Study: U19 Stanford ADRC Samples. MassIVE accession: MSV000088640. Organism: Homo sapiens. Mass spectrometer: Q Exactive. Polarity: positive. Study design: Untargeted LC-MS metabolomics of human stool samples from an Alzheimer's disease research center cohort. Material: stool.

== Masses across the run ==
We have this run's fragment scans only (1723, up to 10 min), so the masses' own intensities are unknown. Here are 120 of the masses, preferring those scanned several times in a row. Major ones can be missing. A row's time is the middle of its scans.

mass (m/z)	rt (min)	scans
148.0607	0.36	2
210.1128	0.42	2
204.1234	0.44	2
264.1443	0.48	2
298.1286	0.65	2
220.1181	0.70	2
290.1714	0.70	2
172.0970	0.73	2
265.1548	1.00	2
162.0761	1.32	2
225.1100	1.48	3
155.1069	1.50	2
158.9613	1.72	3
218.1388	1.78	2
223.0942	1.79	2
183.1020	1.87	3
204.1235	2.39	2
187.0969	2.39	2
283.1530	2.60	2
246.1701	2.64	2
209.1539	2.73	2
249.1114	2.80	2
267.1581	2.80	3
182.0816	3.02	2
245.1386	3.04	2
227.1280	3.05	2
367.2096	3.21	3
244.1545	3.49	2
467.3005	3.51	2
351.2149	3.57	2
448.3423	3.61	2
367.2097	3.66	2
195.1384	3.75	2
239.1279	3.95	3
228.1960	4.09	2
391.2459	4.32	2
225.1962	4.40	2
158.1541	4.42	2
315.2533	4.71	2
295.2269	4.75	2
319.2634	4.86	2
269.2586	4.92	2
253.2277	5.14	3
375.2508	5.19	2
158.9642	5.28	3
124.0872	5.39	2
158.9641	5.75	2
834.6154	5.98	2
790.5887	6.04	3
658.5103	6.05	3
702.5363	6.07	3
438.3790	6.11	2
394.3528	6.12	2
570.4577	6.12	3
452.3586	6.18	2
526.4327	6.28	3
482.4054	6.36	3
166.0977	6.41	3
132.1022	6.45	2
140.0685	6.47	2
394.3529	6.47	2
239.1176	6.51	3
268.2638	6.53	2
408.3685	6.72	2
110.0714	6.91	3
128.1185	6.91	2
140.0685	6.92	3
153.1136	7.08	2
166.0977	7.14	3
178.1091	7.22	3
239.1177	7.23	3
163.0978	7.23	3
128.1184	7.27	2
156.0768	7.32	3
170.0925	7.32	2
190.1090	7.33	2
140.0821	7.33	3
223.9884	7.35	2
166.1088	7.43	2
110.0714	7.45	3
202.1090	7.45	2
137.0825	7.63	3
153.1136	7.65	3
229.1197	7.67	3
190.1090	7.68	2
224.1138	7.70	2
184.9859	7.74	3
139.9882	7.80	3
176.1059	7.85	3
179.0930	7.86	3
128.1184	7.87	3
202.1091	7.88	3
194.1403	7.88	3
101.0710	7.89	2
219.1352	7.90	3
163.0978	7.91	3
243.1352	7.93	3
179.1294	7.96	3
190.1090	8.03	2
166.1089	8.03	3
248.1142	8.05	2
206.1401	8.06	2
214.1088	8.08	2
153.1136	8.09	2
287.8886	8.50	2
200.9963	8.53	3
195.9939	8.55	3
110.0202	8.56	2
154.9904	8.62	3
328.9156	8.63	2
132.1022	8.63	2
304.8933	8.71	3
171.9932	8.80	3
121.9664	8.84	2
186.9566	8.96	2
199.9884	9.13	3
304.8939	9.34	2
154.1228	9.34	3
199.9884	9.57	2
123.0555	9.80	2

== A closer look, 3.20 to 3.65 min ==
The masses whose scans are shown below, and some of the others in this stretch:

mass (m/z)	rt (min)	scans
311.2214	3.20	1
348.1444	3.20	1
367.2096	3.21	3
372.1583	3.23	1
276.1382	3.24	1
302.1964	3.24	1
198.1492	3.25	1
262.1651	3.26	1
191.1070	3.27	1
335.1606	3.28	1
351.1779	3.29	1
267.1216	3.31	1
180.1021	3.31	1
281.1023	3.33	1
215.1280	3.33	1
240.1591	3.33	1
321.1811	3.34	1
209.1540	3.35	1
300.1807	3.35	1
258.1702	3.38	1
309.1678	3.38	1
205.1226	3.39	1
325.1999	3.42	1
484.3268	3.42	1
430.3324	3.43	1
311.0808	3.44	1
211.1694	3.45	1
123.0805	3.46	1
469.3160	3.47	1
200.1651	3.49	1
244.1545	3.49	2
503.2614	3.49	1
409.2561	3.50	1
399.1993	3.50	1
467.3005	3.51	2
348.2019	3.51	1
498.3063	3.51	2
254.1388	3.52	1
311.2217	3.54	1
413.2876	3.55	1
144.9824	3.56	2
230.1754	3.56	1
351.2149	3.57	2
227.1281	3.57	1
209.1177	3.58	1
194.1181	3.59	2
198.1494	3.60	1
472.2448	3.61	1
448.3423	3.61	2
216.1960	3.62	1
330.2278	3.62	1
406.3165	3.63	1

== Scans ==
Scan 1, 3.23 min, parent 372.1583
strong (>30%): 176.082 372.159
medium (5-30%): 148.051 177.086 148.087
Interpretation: Best structure, with high confidence: Trazodone, O=c1n(CCCN2CCN(c3cccc(Cl)c3)CC2)nc2ccccn12 (C19H22ClN5O, [M+H]+). Estimated probability 1.00. Likely class: Diazinanes.
Annotated peaks: 372.159 = precursor | 176.082 = C9H10N3O+ | 148.087 = C8H10N3+ | 148.051 = C7H6N3O+
Structure candidates for C19H22ClN5O [M+H]+, most likely first: 1.00 Trazodone, O=c1n(CCCN2CCN(c3cccc(Cl)c3)CC2)nc2ccccn12 | 0.00 not listed

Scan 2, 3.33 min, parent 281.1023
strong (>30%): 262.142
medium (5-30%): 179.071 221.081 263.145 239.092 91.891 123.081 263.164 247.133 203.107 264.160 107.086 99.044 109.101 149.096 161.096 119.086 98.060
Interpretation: Tentative composition C14H17O6+. Much of the strong signal is not assigned to this ion.

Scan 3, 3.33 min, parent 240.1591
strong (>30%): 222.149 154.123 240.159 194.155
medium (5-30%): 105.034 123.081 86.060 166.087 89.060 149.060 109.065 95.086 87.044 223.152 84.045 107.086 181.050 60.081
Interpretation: The ion is C13H22NO3+. Estimated probability 1.00.
Annotated peaks: 240.159 = precursor | 222.149 = C13H20NO2+ loss of H2O | 194.155 = C12H20NO+ loss of CH2O2 | 166.087 = C9H12NO2+ loss of C4H10O | 154.123 = C9H16NO+ loss of C4H6O2 | 123.081 = C8H11O+ | 109.065 = C7H9O+ | 107.086 = C8H11+ | 105.034 = C7H5O+ | 95.086 = C7H11+ | 87.044 = C4H7O2+ | 86.060 = C4H8NO+ | 84.045 = C4H6NO+ | 60.081 = C3H10N+

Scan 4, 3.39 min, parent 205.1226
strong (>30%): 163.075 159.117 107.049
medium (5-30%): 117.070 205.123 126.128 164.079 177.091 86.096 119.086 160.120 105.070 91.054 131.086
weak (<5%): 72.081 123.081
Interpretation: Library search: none. No formula scored well. Precursor loses C2H4 to 177.091, C3H6 to 163.075, CH2O2 to 159.117. By mass alone: 159.117 C12H15+, 131.086 C10H11+, 126.128 C8H16N+, 119.086 C9H11+, 117.070 C9H9+, 107.049 C7H7O+, 105.070 C8H9+, 91.054 C7H7+, 86.096 C5H12N+.

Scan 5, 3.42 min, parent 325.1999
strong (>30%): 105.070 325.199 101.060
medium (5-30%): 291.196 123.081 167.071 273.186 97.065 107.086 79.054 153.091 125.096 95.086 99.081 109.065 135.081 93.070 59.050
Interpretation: Tentative composition C18H29O5+. A better scan would help confirm this. Estimated probability 0.63.
Annotated peaks: 325.199 = precursor | 167.071 = C9H11O3+ | 153.091 = C9H13O2+ | 135.081 = C9H11O+ | 125.096 = C8H13O+ | 123.081 = C8H11O+ | 109.065 = C7H9O+ | 107.086 = C8H11+ | 105.070 = C8H9+ | 101.060 = C5H9O2+ | 99.081 = C6H11O+ | 97.065 = C6H9O+ | 95.086 = C7H11+ | 93.070 = C7H9+ | 79.054 = C6H7+ | 59.050 = C3H7O+

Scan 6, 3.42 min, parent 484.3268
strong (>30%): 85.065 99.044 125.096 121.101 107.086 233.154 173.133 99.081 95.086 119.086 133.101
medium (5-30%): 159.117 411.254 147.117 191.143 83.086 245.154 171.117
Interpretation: Likely formula C26H42O7 ([M+NH4]+, ion C26H46NO7+). Estimated probability 0.77.
Annotated peaks: 245.154 = C16H21O2+ | 233.154 = C15H21O2+ | 191.143 = C13H19O+ | 173.133 = C13H17+ | 171.117 = C13H15+ | 159.117 = C12H15+ | 147.117 = C11H15+ | 133.101 = C10H13+ | 125.096 = C8H13O+ | 121.101 = C9H13+ | 119.086 = C9H11+ | 107.086 = C8H11+ | 99.081 = C6H11O+ | 99.044 = C5H7O2+ | 95.086 = C7H11+ | 85.065 = C5H9O+ | 83.086 = C6H11+

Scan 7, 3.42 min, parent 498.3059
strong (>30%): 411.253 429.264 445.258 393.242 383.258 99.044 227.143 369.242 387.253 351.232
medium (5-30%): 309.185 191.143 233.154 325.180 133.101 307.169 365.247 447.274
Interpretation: Likely formula C26H40O8 ([M+NH4]+, ion C26H44NO8+). Estimated probability 0.80.
Annotated peaks: 445.258 = C26H37O6+ loss of 2 H2O + NH3 | 387.253 = C24H35O4+ | 383.258 = C25H35O3+ | 369.242 = C24H33O3+ | 365.247 = C25H33O2+ | 351.232 = C24H31O2+ | 233.154 = C15H21O2+ | 227.143 = C16H19O+ | 191.143 = C13H19O+ | 133.101 = C10H13+ | 99.044 = C5H7O2+

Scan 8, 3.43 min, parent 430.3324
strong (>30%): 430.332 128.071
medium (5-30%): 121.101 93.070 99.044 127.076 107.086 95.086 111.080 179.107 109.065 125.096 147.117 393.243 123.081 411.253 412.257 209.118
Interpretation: Tentative composition C27H44NO3+. Estimated probability 0.63.
Annotated peaks: 430.332 = precursor | 209.118 = C12H17O3+ | 179.107 = C11H15O2+ | 147.117 = C11H15+ | 128.071 = C6H10NO2+ | 127.076 = C7H11O2+ | 125.096 = C8H13O+ | 123.081 = C8H11O+ | 121.101 = C9H13+ | 111.080 = C7H11O+ | 109.065 = C7H9O+ | 107.086 = C8H11+ | 99.044 = C5H7O2+ | 95.086 = C7H11+ | 93.070 = C7H9+

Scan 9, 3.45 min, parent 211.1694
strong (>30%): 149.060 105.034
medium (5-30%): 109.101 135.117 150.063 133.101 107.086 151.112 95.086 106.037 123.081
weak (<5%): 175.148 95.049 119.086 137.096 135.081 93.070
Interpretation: Likely formula C13H22O2 ([M+H]+, ion C13H23O2+). Much of the strong signal is not assigned to this ion.

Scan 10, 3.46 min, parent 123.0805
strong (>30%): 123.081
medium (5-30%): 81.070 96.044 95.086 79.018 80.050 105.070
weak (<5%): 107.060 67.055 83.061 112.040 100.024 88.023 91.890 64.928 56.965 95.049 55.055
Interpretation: Likely formula C8H10O ([M+H]+, ion C8H11O+).

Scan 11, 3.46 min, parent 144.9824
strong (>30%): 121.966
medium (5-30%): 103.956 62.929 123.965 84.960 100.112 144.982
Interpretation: Reads as inorganic or metal-containing ion. Estimated probability 0.80.

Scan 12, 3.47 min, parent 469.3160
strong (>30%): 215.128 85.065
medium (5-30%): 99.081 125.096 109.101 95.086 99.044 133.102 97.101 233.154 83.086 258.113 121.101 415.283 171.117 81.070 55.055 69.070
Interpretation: Tentative composition C26H45O7+. Estimated probability 0.60.
Annotated peaks: 233.154 = C15H21O2+ | 215.128 = C11H19O4+ | 171.117 = C13H15+ | 133.102 = C10H13+ | 125.096 = C8H13O+ | 121.101 = C9H13+ | 109.101 = C8H13+ | 99.081 = C6H11O+ | 99.044 = C5H7O2+ | 97.101 = C7H13+ | 95.086 = C7H11+ | 85.065 = C5H9O+ | 83.086 = C6H11+ | 81.070 = C6H9+ | 69.070 = C5H9+ | 55.055 = C4H7+

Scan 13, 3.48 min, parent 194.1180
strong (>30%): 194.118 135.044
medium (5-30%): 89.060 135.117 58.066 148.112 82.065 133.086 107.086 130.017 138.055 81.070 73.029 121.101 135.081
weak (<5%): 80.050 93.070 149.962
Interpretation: Likely formula C11H15NO2 ([M+H]+, ion C11H16NO2+). Estimated probability 0.85.
Annotated peaks: 194.118 = precursor | 148.112 = C10H14N+ loss of CH2O2 | 138.055 = C7H8NO2+ loss of C4H8 | 135.117 = C10H15+ loss of CHNO2 | 135.081 = C9H11O+ loss of C2H5NO | 135.044 = C8H7O2+ loss of C3H9N | 121.101 = C9H13+ loss of C2H3NO2 | 107.086 = C8H11+ loss of C3H5NO2 | 93.070 = C7H9+ | 82.065 = C5H8N+ | 81.070 = C6H9+ | 80.050 = C5H6N+ | 73.029 = C3H5O2+ | 58.066 = C3H8N+
Structure candidates for C11H15NO2 [M+H]+, most likely first: 0.13 3,4-Methylenedioxy-N-methylamphetamine (MDMA), CNC(C)Cc1ccc2c(c1)OCO2 | 0.05 2-phenyl-2-(propylamino)acetic acid, CCCNC(C(=O)O)c1ccccc1 | 0.82 not listed

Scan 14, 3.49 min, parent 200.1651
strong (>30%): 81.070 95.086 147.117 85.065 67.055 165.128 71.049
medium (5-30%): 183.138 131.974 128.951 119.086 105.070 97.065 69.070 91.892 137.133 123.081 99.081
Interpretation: The ion is C11H22NO2+. Estimated probability 0.96.
Annotated peaks: 183.138 = C11H19O2+ loss of NH3 | 165.128 = C11H17O+ loss of H2O + NH3 | 147.117 = C11H15+ loss of 2 H2O + NH3 | 137.133 = C10H17+ loss of CH5NO2 | 123.081 = C8H11O+ | 119.086 = C9H11+ | 105.070 = C8H9+ | 99.081 = C6H11O+ | 97.065 = C6H9O+ | 95.086 = C7H11+ | 85.065 = C5H9O+ | 81.070 = C6H9+ | 71.049 = C4H7O+ | 69.070 = C5H9+ | 67.055 = C5H7+

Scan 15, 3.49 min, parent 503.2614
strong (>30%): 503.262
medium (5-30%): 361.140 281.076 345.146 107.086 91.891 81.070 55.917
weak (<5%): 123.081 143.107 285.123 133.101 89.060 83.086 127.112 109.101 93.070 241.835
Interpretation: Elutes with scan 7, and together they fit one molecule, C26H40O8, as [M+NH4]+ there and [M+Na]+ here. That would make the ion C26H40NaO8+.

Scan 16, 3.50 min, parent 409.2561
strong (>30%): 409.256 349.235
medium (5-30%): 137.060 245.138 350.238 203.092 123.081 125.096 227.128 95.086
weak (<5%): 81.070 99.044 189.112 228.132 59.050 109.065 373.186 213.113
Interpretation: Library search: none. Ranked ion formulas (unconfirmed): C21H38NaO6+ 0.09. Precursor loses C2H4O2 to 349.235. By mass alone: 137.060 C8H9O2+, 125.096 C8H13O+, 123.081 C8H11O+, 109.065 C7H9O+, 99.044 C5H7O2+, 95.086 C7H11+, 81.070 C6H9+, 59.050 C3H7O+.

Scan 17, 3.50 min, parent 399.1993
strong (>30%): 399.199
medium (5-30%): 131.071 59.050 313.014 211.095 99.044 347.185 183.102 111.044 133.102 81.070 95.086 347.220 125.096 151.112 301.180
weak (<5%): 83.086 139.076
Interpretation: Tentative composition C18H32NaO8+. Estimated probability 0.58.
Annotated peaks: 399.199 = precursor | 211.095 = C9H16NaO4+ | 183.102 = C10H15O3+ | 151.112 = C10H15O+ | 139.076 = C8H11O2+ | 133.102 = C10H13+ | 131.071 = C6H11O3+ | 125.096 = C8H13O+ | 111.044 = C6H7O2+ | 99.044 = C5H7O2+ | 95.086 = C7H11+ | 83.086 = C6H11+ | 81.070 = C6H9+ | 59.050 = C3H7O+

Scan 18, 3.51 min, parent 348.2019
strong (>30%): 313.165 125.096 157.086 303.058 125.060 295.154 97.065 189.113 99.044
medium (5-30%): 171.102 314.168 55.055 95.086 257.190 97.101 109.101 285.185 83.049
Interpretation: Likely formula C16H26O7 ([M+NH4]+, ion C16H30NO7+). Estimated probability 0.81.
Annotated peaks: 313.165 = C16H25O6+ loss of H2O + NH3 | 295.154 = C16H23O5+ loss of 2 H2O + NH3 | 189.113 = C9H17O4+ | 171.102 = C9H15O3+ | 157.086 = C8H13O3+ | 125.096 = C8H13O+ | 125.060 = C7H9O2+ | 109.101 = C8H13+ | 99.044 = C5H7O2+ | 97.101 = C7H13+ | 97.065 = C6H9O+ | 95.086 = C7H11+ | 83.049 = C5H7O+ | 55.055 = C4H7+
Structure candidates for C16H26O7 [M+NH4]+, most likely first: 0.11 O=C(O)CCCCCCCC(=O)OC(=O)CCCCCC(=O)O (in silico) | 0.89 not listed

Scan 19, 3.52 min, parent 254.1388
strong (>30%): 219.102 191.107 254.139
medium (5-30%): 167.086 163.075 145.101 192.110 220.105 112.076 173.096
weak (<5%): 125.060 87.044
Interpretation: Best structure, with high confidence: Ibuprofen carboxy acid, CC(Cc1ccc(C(C)C(=O)O)cc1)C(=O)O (C13H16O4, [M+NH4]+). Estimated probability 0.90. Likely class: Phenylpropanoic acids.
Annotated peaks: 254.139 = precursor | 219.102 = C13H15O3+ loss of H2O + NH3 | 191.107 = C12H15O2+ loss of CH5NO2 | 173.096 = C12H13O+ | 163.075 = C10H11O2+ loss of C3H9NO2 | 145.101 = C11H13+ | 125.060 = C7H9O2+ | 87.044 = C4H7O2+
Structure candidates for C13H16O4 [M+NH4]+, most likely first: 0.90 Ibuprofen carboxy acid, CC(Cc1ccc(C(C)C(=O)O)cc1)C(=O)O | 0.10 not listed

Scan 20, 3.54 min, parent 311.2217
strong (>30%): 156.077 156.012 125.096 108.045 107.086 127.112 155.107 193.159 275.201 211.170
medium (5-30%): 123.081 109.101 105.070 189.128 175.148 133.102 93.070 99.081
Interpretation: The ion is C18H31O4+. A better scan would help confirm this. Estimated probability 0.97.
Annotated peaks: 275.201 = C18H27O2+ loss of 2 H2O | 211.170 = C13H23O2+ | 193.159 = C13H21O+ | 175.148 = C13H19+ | 155.107 = C9H15O2+ | 133.102 = C10H13+ | 127.112 = C8H15O+ | 125.096 = C8H13O+ | 123.081 = C8H11O+ | 109.101 = C8H13+ | 107.086 = C8H11+ | 105.070 = C8H9+ | 99.081 = C6H11O+ | 93.070 = C7H9+

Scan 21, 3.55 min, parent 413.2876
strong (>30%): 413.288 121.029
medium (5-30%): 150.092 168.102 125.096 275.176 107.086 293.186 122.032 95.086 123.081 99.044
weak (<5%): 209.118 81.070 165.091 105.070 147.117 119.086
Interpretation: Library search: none. No formula scored well. By mass alone: 150.092 C9H12NO+, 147.117 C11H15+, 125.096 C8H13O+, 123.081 C8H11O+, 119.086 C9H11+, 107.086 C8H11+, 105.070 C8H9+, 99.044 C5H7O2+, 95.086 C7H11+, 81.070 C6H9+.

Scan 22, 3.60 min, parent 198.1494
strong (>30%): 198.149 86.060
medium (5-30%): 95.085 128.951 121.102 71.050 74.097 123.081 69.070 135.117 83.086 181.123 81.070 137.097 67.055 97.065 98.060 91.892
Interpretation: Tentative composition C11H20NO2+. Estimated probability 0.59.
Annotated peaks: 198.149 = precursor | 181.123 = C11H17O2+ loss of NH3 | 137.097 = C9H13O+ loss of C2H7NO | 135.117 = C10H15+ loss of CH5NO2 | 123.081 = C8H11O+ loss of C3H9NO | 121.102 = C9H13+ loss of C2H7NO2 | 98.060 = C5H8NO+ | 97.065 = C6H9O+ | 95.085 = C7H11+ | 86.060 = C4H8NO+ | 83.086 = C6H11+ | 81.070 = C6H9+ | 74.097 = C4H12N+ | 71.050 = C4H7O+ | 69.070 = C5H9+ | 67.055 = C5H7+

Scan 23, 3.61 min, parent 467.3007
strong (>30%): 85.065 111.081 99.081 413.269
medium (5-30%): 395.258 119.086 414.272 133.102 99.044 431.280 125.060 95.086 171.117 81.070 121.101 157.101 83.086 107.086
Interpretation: The ion is C26H43O7+. Estimated probability 0.96.
Annotated peaks: 431.280 = C26H39O5+ loss of 2 H2O | 413.269 = C26H37O4+ loss of 3 H2O | 395.258 = C26H35O3+ | 171.117 = C13H15+ | 157.101 = C12H13+ | 133.102 = C10H13+ | 125.060 = C7H9O2+ | 121.101 = C9H13+ | 119.086 = C9H11+ | 111.081 = C7H11O+ | 107.086 = C8H11+ | 99.081 = C6H11O+ | 99.044 = C5H7O2+ | 95.086 = C7H11+ | 85.065 = C5H9O+ | 83.086 = C6H11+ | 81.070 = C6H9+

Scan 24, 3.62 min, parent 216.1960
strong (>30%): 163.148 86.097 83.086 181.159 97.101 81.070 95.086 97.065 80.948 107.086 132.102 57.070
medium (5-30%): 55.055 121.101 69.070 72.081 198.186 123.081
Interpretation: The ion is C12H26NO2+. Estimated probability 1.00.
Annotated peaks: 198.186 = C12H24NO+ loss of H2O | 181.159 = C12H21O+ loss of H2O + NH3 | 163.148 = C12H19+ loss of 2 H2O + NH3 | 132.102 = C6H14NO2+ loss of C6H12 | 121.101 = C9H13+ | 107.086 = C8H11+ | 97.101 = C7H13+ | 97.065 = C6H9O+ | 95.086 = C7H11+ | 86.097 = C5H12N+ | 83.086 = C6H11+ | 81.070 = C6H9+ | 72.081 = C4H10N+ | 69.070 = C5H9+ | 57.070 = C4H9+ | 55.055 = C4H7+

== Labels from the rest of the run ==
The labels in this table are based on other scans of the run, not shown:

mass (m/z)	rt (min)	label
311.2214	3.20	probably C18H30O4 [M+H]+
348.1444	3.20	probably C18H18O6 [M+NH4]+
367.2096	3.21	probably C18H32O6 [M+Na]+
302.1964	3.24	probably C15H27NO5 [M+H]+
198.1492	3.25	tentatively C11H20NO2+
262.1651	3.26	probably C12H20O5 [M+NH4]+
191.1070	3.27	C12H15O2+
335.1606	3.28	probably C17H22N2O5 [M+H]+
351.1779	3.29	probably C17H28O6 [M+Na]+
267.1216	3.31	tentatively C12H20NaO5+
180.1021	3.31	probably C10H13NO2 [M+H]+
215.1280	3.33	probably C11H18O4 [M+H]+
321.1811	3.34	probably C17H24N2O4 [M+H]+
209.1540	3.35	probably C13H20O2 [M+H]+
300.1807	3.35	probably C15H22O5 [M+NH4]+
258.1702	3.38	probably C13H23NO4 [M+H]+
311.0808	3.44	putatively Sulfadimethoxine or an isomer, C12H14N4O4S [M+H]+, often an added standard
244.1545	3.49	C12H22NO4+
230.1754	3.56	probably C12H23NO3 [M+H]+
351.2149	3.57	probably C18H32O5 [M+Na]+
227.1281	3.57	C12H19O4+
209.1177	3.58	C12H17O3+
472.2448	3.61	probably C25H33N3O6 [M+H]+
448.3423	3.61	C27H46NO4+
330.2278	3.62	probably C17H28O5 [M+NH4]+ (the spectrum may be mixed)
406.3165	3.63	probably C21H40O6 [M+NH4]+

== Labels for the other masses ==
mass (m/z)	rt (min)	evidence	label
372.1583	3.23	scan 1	Trazodone, C19H22ClN5O [M+H]+
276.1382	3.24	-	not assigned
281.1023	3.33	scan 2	tentatively C14H17O6+ (the spectrum may be mixed)
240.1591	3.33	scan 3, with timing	probably [M+H-H2O]+ of the molecule that gives 258.1702 (C13H23NO4)
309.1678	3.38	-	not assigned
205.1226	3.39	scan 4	not assigned
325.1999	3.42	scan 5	tentatively C18H29O5+
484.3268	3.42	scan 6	probably C26H42O7 [M+NH4]+
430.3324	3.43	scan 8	tentatively C27H44NO3+
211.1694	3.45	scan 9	probably C13H22O2 [M+H]+ (the spectrum may be mixed)
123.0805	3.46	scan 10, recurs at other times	probably C8H10O [M+H]+ (perhaps background, or a peak's tail)
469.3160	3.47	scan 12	tentatively C26H45O7+
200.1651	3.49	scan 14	C11H22NO2+
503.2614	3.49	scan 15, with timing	probably [M+Na]+ of the molecule that gives 498.3063 (C26H40O8)
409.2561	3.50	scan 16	not assigned
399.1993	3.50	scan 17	tentatively C18H32NaO8+
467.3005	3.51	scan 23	C26H43O7+
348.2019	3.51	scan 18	probably C16H26O7 [M+NH4]+
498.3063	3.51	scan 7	probably C26H40O8 [M+NH4]+
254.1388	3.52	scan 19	Ibuprofen carboxy acid, C13H16O4 [M+NH4]+
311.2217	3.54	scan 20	probably C18H31O4+
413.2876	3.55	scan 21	not assigned
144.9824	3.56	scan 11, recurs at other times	probably an inorganic or metal-containing ion (perhaps background, or a peak's tail)
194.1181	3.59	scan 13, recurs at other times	probably C11H15NO2 [M+H]+ (perhaps background, or a peak's tail)
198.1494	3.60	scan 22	tentatively C11H20NO2+
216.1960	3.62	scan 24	C12H26NO2+

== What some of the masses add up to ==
- At 3.38 min, 2 masses probably come from one molecule, C13H23NO4: 258.1702 [M+H]+ and 240.1591 [M+H-H2O]+.
- At 3.51 min, 2 masses probably come from one molecule, C26H40O8: 498.3063 [M+NH4]+ and 503.2614 [M+Na]+.